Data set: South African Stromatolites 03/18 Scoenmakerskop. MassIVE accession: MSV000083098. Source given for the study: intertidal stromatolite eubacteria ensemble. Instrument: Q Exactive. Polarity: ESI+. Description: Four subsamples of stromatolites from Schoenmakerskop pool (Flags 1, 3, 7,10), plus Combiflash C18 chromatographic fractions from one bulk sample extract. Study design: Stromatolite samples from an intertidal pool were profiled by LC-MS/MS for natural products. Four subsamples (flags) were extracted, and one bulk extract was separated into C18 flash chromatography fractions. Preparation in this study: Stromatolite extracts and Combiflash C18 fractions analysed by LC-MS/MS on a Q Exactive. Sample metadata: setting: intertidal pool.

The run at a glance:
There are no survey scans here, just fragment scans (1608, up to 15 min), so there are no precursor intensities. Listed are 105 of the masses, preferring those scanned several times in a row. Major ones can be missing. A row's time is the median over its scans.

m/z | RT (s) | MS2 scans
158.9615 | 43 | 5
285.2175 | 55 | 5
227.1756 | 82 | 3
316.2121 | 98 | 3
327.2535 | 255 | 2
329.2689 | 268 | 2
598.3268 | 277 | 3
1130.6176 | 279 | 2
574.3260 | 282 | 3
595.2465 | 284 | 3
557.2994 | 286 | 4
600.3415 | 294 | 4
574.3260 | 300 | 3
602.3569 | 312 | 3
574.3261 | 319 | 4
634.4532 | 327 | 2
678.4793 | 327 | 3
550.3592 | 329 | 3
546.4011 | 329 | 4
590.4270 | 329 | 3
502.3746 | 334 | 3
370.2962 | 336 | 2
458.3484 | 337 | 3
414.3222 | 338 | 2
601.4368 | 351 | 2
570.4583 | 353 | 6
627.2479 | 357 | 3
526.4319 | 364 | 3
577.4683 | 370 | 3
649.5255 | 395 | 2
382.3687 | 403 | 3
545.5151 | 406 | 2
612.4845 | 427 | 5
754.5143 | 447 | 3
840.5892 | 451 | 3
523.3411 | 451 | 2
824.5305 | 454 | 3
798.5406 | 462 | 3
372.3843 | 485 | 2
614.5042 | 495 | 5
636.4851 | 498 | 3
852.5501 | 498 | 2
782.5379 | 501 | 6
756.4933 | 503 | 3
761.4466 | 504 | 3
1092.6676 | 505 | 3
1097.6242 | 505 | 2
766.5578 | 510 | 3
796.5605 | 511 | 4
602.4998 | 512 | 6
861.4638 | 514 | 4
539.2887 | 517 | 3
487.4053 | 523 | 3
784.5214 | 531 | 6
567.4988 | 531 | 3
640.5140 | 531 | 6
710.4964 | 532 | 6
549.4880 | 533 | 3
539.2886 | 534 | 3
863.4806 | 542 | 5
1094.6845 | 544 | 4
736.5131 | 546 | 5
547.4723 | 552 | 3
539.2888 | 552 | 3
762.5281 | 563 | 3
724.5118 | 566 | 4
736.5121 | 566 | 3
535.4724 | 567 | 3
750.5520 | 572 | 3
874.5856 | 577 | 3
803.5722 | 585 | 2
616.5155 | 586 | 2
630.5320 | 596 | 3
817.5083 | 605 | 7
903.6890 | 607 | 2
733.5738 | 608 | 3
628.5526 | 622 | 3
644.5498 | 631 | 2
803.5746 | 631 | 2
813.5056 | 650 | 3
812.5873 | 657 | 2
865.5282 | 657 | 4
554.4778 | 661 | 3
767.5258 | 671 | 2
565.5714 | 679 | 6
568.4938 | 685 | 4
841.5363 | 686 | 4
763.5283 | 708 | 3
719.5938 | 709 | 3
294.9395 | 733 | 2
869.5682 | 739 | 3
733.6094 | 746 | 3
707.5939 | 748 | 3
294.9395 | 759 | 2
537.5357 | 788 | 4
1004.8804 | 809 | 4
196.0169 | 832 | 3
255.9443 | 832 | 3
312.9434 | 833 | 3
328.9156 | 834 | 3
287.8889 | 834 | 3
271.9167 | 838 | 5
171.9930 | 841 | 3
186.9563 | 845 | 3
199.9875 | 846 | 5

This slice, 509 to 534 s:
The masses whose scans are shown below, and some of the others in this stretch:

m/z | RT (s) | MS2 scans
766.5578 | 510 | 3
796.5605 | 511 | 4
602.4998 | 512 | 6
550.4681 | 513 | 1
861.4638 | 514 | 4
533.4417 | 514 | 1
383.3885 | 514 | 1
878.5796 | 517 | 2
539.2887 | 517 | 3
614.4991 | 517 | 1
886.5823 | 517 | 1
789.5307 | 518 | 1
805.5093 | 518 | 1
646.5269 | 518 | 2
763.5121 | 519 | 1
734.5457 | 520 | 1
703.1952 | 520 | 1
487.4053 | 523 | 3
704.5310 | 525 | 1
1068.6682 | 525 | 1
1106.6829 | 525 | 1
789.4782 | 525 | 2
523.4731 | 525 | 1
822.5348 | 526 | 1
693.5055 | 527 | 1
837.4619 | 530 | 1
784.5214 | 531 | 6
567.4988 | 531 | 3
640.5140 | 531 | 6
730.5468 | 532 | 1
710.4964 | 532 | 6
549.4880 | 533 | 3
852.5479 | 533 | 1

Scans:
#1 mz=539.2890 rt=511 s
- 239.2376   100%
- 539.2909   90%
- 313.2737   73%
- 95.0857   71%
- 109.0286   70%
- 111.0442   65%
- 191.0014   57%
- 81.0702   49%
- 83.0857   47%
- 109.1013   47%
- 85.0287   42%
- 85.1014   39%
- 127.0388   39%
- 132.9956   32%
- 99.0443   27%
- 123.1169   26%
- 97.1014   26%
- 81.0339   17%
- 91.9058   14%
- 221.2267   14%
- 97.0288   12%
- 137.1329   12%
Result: Formula candidates: C25H47O10S+ 0.11. Low-mass fragments fit 137.1329 C10H17+, 123.1169 C9H15+, 111.0442 C6H7O2+, 109.1013 C8H13+, 109.0286 C6H5O2+, 99.0443 C5H7O2+, 97.1014 C7H13+, 97.0288 C5H5O2+, 95.0857 C7H11+, 85.1014 C6H13+, 85.0287 C4H5O2+, 83.0857 C6H11+, 81.0702 C6H9+, 81.0339 C5H5O+.

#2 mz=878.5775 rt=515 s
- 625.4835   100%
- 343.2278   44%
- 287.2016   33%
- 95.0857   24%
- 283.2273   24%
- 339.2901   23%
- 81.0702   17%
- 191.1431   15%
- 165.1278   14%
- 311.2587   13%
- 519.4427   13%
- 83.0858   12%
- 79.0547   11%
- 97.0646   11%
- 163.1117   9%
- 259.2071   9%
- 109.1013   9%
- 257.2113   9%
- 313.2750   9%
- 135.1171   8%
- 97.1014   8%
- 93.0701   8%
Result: Ion formula probably C45H85NO13P+.
Annotated peaks: 79.0547 C6H7+; 81.0702 C6H9+; 83.0858 C6H11+; 93.0701 C7H9+; 95.0857 C7H11+; 97.0646 C6H9O+; 97.1014 C7H13+; 109.1013 C8H13+; 135.1171 C10H15+; 163.1117 C11H15O+; 165.1278 C11H17O+; 191.1431 C13H19O+; 257.2113 C15H29O3+; 259.2071 C18H27O+; 283.2273 C17H31O3+; 287.2016 C19H27O2+; 311.2587 C19H35O3+; 313.2750 C19H37O3+; 339.2901 C21H39O3+; 343.2278 C22H31O3+; 519.4427 C33H59O4+

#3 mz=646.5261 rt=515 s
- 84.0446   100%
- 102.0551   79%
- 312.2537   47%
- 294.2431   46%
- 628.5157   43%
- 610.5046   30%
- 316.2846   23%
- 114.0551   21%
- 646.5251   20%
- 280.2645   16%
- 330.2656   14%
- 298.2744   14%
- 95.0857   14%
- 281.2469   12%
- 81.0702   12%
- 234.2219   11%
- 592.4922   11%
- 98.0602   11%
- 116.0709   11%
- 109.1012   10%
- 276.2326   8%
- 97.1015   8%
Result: Ion C36H72NO8+, likely [M+H]+ of C36H71NO8; structure open.
Annotated peaks: 81.0702 C6H9+; 84.0446 C4H6NO+; 95.0857 C7H11+; 97.1015 C7H13+; 98.0602 C5H8NO+; 102.0551 C4H8NO2+; 109.1012 C8H13+; 114.0551 C5H8NO2+; 116.0709 C5H10NO2+; 234.2219 C16H28N+; 276.2326 C18H30NO+; 280.2645 C18H34NO+; 281.2469 C18H33O2+; 294.2431 C18H32NO2+; 298.2744 C18H36NO2+; 312.2537 C18H34NO3+; 316.2846 C18H38NO3+; 330.2656 C18H36NO4+; 610.5046 C36H68NO6+ loss of 2 H2O; 628.5157 C36H70NO7+ loss of H2O; 646.5251 C36H72NO8+ precursor

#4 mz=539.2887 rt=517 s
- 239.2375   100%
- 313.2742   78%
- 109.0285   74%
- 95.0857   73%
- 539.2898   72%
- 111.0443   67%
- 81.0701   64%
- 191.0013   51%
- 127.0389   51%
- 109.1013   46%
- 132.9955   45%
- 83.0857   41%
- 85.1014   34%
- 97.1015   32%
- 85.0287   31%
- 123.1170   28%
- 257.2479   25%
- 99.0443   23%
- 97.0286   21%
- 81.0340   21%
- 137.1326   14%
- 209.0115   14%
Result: Formula candidates: C25H47O10S+ 0.12. Low-mass fragments fit 137.1326 C10H17+, 123.1170 C9H15+, 111.0443 C6H7O2+, 109.1013 C8H13+, 109.0285 C6H5O2+, 99.0443 C5H7O2+, 97.1015 C7H13+, 97.0286 C5H5O2+, 95.0857 C7H11+, 85.1014 C6H13+, 85.0287 C4H5O2+, 83.0857 C6H11+, 81.0701 C6H9+, 81.0340 C5H5O+.

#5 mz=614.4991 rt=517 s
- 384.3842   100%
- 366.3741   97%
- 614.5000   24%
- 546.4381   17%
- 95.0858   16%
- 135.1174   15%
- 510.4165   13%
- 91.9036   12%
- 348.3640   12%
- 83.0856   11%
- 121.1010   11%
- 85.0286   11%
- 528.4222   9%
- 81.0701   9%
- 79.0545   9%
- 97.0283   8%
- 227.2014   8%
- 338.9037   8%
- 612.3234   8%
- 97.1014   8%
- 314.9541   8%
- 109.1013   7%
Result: Formula candidates: C35H68NO7+ 0.74. Under C35H68NO7+: assigned ions: 546.4381 C30H60NO7+, 510.4165 C30H56NO5+, 384.3842 C24H50NO2+, 366.3741 C24H48NO+, 348.3640 C24H46N+, 227.2014 C14H27O2+, 135.1174 C10H15+, 121.1010 C9H13+, 109.1013 C8H13+, 97.1014 C7H13+, 97.0283 C5H5O2+, 95.0858 C7H11+, 85.0286 C4H5O2+, 83.0856 C6H11+, 81.0701 C6H9+, 79.0545 C6H7+. Losses from the precursor: C5H8 to 546.4381.

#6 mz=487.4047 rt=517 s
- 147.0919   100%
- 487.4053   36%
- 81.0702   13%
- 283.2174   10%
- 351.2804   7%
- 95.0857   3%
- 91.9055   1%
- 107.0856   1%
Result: Ion C34H51N2+, likely [M]+ of C34H51N2; structure open.
Annotated peaks: 81.0702 C6H9+; 147.0919 C9H11N2+; 283.2174 C19H27N2+; 351.2804 C24H35N2+ loss of C10H16; 487.4053 C34H51N2+ precursor
Possible structures for C34H51N2 [M]+ (probability): CC(C)=CCCC(C)=CCCC(C)=CCn1c[n+](CC=C(C)CCC=C(C)C)c2cc(C)c(C)cc21 (in silico), p=15%; none of these, p=85%

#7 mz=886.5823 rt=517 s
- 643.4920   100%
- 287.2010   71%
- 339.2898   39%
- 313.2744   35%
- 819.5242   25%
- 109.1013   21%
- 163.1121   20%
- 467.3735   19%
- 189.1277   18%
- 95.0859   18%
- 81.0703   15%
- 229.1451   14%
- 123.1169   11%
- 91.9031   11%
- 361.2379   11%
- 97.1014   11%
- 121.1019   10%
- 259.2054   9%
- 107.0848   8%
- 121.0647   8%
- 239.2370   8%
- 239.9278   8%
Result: Low-mass fragments fit 163.1121 C11H15O+, 123.1169 C9H15+, 121.1019 C9H13+, 109.1013 C8H13+, 97.1014 C7H13+, 95.0859 C7H11+, 81.0703 C6H9+.

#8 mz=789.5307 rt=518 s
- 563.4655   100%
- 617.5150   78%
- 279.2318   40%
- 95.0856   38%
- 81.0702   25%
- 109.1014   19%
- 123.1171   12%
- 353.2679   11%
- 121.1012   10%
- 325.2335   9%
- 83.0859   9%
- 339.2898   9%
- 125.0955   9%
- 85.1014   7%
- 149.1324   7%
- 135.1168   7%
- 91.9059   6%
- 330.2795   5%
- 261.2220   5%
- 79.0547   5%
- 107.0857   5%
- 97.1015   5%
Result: Low-mass fragments fit 149.1324 C11H17+, 135.1168 C10H15+, 123.1171 C9H15+, 121.1012 C9H13+, 109.1014 C8H13+, 95.0856 C7H11+, 85.1014 C6H13+, 83.0859 C6H11+, 81.0702 C6H9+.

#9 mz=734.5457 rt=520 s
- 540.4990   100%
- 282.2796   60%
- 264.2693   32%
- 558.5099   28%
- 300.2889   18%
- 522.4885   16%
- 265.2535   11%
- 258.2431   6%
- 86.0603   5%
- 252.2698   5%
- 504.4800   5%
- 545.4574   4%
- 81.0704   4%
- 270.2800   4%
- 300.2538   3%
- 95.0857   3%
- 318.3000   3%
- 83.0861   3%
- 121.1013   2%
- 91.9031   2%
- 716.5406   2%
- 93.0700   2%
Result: Ion C39H76NO11+, likely [M+H]+ of C39H75NO11; structure open.
Annotated peaks: 86.0603 C4H8NO+; 252.2698 C17H34N+; 258.2431 C15H32NO2+; 264.2693 C18H34N+; 265.2535 C18H33O+; 282.2796 C18H36NO+; 300.2889 C18H38NO2+; 504.4800 C33H62NO2+; 522.4885 C33H64NO3+; 540.4990 C33H66NO4+ loss of C6H10O7; 558.5099 C33H68NO5+ loss of C6H8O6
Possible structures for C39H75NO11 [M+H]+ (probability): CCCCCCCCCCCCCCC(O)C(O)C(COC1OC(C(=O)O)C(O)C(O)C1O)NC(=O)C(O)CCCCCCCCCCCCC (in silico), p=19%; none of these, p=81%

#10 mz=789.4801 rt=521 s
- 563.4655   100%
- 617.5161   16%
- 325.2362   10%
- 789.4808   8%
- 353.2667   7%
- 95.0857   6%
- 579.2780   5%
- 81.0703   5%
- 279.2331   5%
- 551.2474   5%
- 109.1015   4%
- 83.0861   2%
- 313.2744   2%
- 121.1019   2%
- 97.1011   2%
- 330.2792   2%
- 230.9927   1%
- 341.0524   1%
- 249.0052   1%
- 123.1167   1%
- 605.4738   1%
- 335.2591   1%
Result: Tentatively the lipid SQDG 30:0 (C39H74O12S, [M+Na]+).
Annotated peaks: 81.0703 C6H9+; 95.0857 C7H11+; 279.2331 C18H31O2+; 325.2362 C17H34NaO4+; 353.2667 C19H38NaO4+; 617.5161 C36H73O5S+ loss of C3HNaO7; 789.4808 C39H74NaO12S+ precursor

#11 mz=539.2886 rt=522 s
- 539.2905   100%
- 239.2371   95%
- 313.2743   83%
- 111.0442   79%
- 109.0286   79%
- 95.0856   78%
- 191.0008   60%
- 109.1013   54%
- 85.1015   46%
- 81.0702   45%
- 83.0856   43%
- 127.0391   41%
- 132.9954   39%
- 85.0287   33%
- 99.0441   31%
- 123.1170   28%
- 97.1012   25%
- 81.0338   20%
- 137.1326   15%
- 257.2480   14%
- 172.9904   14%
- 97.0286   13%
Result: Formula candidates: C25H47O10S+ 0.12. Low-mass fragments fit 137.1326 C10H17+, 127.0391 C6H7O3+, 123.1170 C9H15+, 111.0442 C6H7O2+, 109.1013 C8H13+, 109.0286 C6H5O2+, 99.0441 C5H7O2+, 97.1012 C7H13+, 97.0286 C5H5O2+, 95.0856 C7H11+, 85.1015 C6H13+, 85.0287 C4H5O2+, 83.0856 C6H11+, 81.0702 C6H9+, 81.0338 C5H5O+.

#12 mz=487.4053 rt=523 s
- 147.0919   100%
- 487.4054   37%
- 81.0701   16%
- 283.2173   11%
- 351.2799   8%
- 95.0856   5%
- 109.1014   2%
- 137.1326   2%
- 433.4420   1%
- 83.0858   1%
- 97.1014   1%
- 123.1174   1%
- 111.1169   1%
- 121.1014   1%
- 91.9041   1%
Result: Ion C34H51N2+, likely [M]+ of C34H51N2; structure open.
Annotated peaks: 81.0701 C6H9+; 95.0856 C7H11+; 147.0919 C9H11N2+; 283.2173 C19H27N2+; 351.2799 C24H35N2+ loss of C10H16; 487.4054 C34H51N2+ precursor
Possible structures for C34H51N2 [M]+ (probability): CC(C)=CCCC(C)=CCCC(C)=CCn1c[n+](CC=C(C)CCC=C(C)C)c2cc(C)c(C)cc21 (in silico), p=15%; none of these, p=85%

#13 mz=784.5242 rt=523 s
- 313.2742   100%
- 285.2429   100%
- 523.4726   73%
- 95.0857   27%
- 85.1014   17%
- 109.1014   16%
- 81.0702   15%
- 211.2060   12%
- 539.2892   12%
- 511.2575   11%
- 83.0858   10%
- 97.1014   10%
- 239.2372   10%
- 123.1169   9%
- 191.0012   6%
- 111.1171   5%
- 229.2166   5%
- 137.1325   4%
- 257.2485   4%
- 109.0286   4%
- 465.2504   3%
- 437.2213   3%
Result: Level 3: SQDG 14:0_16:0 | C39H74O12S | [M+NH4]+.
Annotated peaks: 81.0702 C6H9+; 83.0858 C6H11+; 85.1014 C6H13+; 95.0857 C7H11+; 97.1014 C7H13+; 109.1014 C8H13+; 111.1171 C8H15+; 123.1169 C9H15+; 137.1325 C10H17+; 191.0012 C6H7O5S+; 211.2060 C14H27O+; 229.2166 C14H29O2+; 239.2372 C16H31O+; 285.2429 C17H33O3+; 313.2742 C19H37O3+; 511.2575 C23H43O10S+; 523.4726 C33H63O4+; 539.2892 C25H47O10S+

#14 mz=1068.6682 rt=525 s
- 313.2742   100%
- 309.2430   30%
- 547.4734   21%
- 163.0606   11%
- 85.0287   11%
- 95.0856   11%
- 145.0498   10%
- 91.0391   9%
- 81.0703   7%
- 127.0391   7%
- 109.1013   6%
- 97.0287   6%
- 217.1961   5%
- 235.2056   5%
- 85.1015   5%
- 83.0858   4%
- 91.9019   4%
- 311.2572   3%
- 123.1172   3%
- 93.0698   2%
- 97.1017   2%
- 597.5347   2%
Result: Low-mass fragments fit 145.0498 C6H9O4+, 127.0391 C6H7O3+, 109.1013 C8H13+, 97.0287 C5H5O2+, 95.0856 C7H11+, 91.0391 C3H7O3+, 85.0287 C4H5O2+, 81.0703 C6H9+.

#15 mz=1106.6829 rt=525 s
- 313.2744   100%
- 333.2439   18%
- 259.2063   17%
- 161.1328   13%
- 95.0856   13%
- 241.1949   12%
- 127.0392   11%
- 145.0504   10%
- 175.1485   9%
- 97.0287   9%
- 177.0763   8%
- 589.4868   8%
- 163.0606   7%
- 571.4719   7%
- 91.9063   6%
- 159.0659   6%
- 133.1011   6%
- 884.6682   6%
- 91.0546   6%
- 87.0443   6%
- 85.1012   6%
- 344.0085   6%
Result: Low-mass fragments fit 161.1328 C12H17+, 133.1011 C10H13+, 127.0392 C6H7O3+, 97.0287 C5H5O2+, 95.0856 C7H11+, 91.0546 C7H7+, 87.0443 C4H7O2+, 85.1012 C6H13+.

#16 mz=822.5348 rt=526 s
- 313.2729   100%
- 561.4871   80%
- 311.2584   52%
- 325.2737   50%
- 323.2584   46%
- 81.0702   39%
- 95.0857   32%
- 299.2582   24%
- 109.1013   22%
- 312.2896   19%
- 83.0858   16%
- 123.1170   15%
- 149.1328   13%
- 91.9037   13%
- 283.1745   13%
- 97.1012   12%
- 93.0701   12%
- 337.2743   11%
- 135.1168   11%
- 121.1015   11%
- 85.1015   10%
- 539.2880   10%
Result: Ion formula probably C43H77NNaO12+. This ion alone may not settle the call.
Annotated peaks: 81.0702 C6H9+; 83.0858 C6H11+; 85.1015 C6H13+; 93.0701 C7H9+; 95.0857 C7H11+; 97.1012 C7H13+; 109.1013 C8H13+; 121.1015 C9H13+; 123.1170 C9H15+; 135.1168 C10H15+; 149.1328 C11H17+; 283.1745 C12H27O7+; 299.2582 C18H35O3+; 311.2584 C19H35O3+; 312.2896 C19H38NO2+; 313.2729 C19H37O3+; 323.2584 C20H35O3+; 325.2737 C20H37O3+; 337.2743 C21H37O3+; 539.2880 C28H43O10+

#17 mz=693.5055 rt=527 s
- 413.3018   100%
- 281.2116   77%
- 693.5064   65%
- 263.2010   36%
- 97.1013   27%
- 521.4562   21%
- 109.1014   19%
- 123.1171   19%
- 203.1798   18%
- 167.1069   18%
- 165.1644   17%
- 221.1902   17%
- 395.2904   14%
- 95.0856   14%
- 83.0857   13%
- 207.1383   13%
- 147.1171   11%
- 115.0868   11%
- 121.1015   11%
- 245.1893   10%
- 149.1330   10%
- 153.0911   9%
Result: Formula candidates: C39H69N2O8+ 0.83. If right, neutral C39H68N2O8, [M+H]+. Under C39H69N2O8+: peaks explained: 521.4562 C33H61O4+, 413.3018 C22H41N2O5+, 395.2904 C22H39N2O4+, 281.2116 C17H29O3+, 263.2010 C17H27O2+, 245.1893 C17H25O+, 221.1902 C15H25O+, 207.1383 C13H19O2+, 203.1798 C15H23+, 167.1069 C10H15O2+, 165.1644 C12H21+, 153.0911 C9H13O2+, 149.1330 C11H17+, 147.1171 C11H15+, 123.1171 C9H15+, 121.1015 C9H13+, 115.0868 C5H11N2O+, 109.1014 C8H13+, 97.1013 C7H13+, 95.0856 C7H11+, 83.0857 C6H11+.

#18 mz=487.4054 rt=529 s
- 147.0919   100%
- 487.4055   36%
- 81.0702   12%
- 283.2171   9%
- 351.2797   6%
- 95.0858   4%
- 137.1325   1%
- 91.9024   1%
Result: Ion C34H51N2+, likely [M]+ of C34H51N2; structure open.
Annotated peaks: 81.0702 C6H9+; 95.0858 C7H11+; 147.0919 C9H11N2+; 283.2171 C19H27N2+; 351.2797 C24H35N2+ loss of C10H16; 487.4055 C34H51N2+ precursor
Possible structures for C34H51N2 [M]+ (probability): CC(C)=CCCC(C)=CCCC(C)=CCn1c[n+](CC=C(C)CCC=C(C)C)c2cc(C)c(C)cc21 (in silico), p=15%; none of these, p=85%

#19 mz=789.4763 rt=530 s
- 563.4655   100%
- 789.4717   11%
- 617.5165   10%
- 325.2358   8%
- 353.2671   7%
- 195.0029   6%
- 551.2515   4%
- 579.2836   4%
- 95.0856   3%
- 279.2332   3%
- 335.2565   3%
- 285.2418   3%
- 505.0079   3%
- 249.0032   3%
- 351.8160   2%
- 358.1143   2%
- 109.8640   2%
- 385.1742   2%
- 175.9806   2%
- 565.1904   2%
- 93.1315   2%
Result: Tentatively the lipid SQDG 30:0 (C39H74O12S, [M+Na]+).
Annotated peaks: 325.2358 C17H34NaO4+; 353.2671 C19H38NaO4+; 617.5165 C36H73O5S+ loss of C3HNaO7; 789.4717 C39H74NaO12S+ precursor

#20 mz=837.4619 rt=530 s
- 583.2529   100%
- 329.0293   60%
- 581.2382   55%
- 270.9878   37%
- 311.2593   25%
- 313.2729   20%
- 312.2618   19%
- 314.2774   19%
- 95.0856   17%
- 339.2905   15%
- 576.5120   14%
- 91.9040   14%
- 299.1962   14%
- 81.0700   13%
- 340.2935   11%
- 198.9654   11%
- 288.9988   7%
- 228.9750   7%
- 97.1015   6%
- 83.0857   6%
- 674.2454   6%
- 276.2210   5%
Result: Low-mass fragments fit 97.1015 C7H13+, 95.0856 C7H11+, 83.0857 C6H11+, 81.0700 C6H9+.

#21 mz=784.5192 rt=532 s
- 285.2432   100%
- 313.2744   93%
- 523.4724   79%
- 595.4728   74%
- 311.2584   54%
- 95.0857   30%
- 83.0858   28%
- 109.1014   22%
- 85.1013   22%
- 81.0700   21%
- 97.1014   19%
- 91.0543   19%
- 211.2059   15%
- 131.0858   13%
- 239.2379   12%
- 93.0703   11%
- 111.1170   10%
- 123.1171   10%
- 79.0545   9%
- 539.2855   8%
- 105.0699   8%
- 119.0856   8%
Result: Low-mass fragments fit 131.0858 C10H11+, 123.1171 C9H15+, 119.0856 C9H11+, 111.1170 C8H15+, 109.1014 C8H13+, 105.0699 C8H9+, 97.1014 C7H13+, 95.0857 C7H11+, 93.0703 C7H9+, 91.0543 C7H7+, 85.1013 C6H13+, 83.0858 C6H11+, 81.0700 C6H9+, 79.0545 C6H7+. Possible markers: 91.0543 (benzyl or tropylium).

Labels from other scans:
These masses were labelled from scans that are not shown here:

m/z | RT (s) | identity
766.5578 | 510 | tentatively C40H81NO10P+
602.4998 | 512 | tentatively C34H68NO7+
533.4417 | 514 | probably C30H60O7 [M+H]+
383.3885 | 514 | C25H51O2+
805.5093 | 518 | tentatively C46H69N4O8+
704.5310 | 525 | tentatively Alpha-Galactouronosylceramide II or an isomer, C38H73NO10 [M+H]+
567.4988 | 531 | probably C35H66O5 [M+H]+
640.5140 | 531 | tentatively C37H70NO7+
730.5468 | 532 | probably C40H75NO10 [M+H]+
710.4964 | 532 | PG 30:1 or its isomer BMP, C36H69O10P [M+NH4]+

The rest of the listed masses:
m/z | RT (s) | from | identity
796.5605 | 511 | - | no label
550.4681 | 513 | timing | probably [M+NH4]+ of the molecule that gives 533.4417 (C30H60O7)
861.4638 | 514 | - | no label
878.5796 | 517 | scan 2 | tentatively C45H85NO13P+
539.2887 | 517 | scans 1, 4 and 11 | no label
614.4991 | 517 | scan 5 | no label
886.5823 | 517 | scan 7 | no label
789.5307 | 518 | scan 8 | no label
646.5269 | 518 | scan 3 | probably C36H71NO8 [M+H]+
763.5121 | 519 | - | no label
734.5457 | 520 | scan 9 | probably C39H75NO11 [M+H]+
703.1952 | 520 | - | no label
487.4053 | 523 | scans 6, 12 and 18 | probably C34H51N2 [M]+
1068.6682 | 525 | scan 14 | no label
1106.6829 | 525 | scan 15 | no label
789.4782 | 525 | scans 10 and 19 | tentatively SQDG 30:0, C39H74O12S [M+Na]+
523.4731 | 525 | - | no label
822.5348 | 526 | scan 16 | tentatively C43H77NNaO12+
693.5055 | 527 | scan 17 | no label
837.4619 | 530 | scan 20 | no label
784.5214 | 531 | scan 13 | SQDG 14:0_16:0, C39H74O12S [M+NH4]+
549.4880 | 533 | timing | probably [M+H-H2O]+ of the molecule that gives 567.4988 (C35H66O5)
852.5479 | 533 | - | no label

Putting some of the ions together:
- At 514 s, 2 masses probably come from one molecule, C30H60O7: 533.4417 [M+H]+ and 550.4681 [M+NH4]+.
- At 531 s, 2 masses probably come from one molecule, C35H66O5: 567.4988 [M+H]+ and 549.4880 [M+H-H2O]+.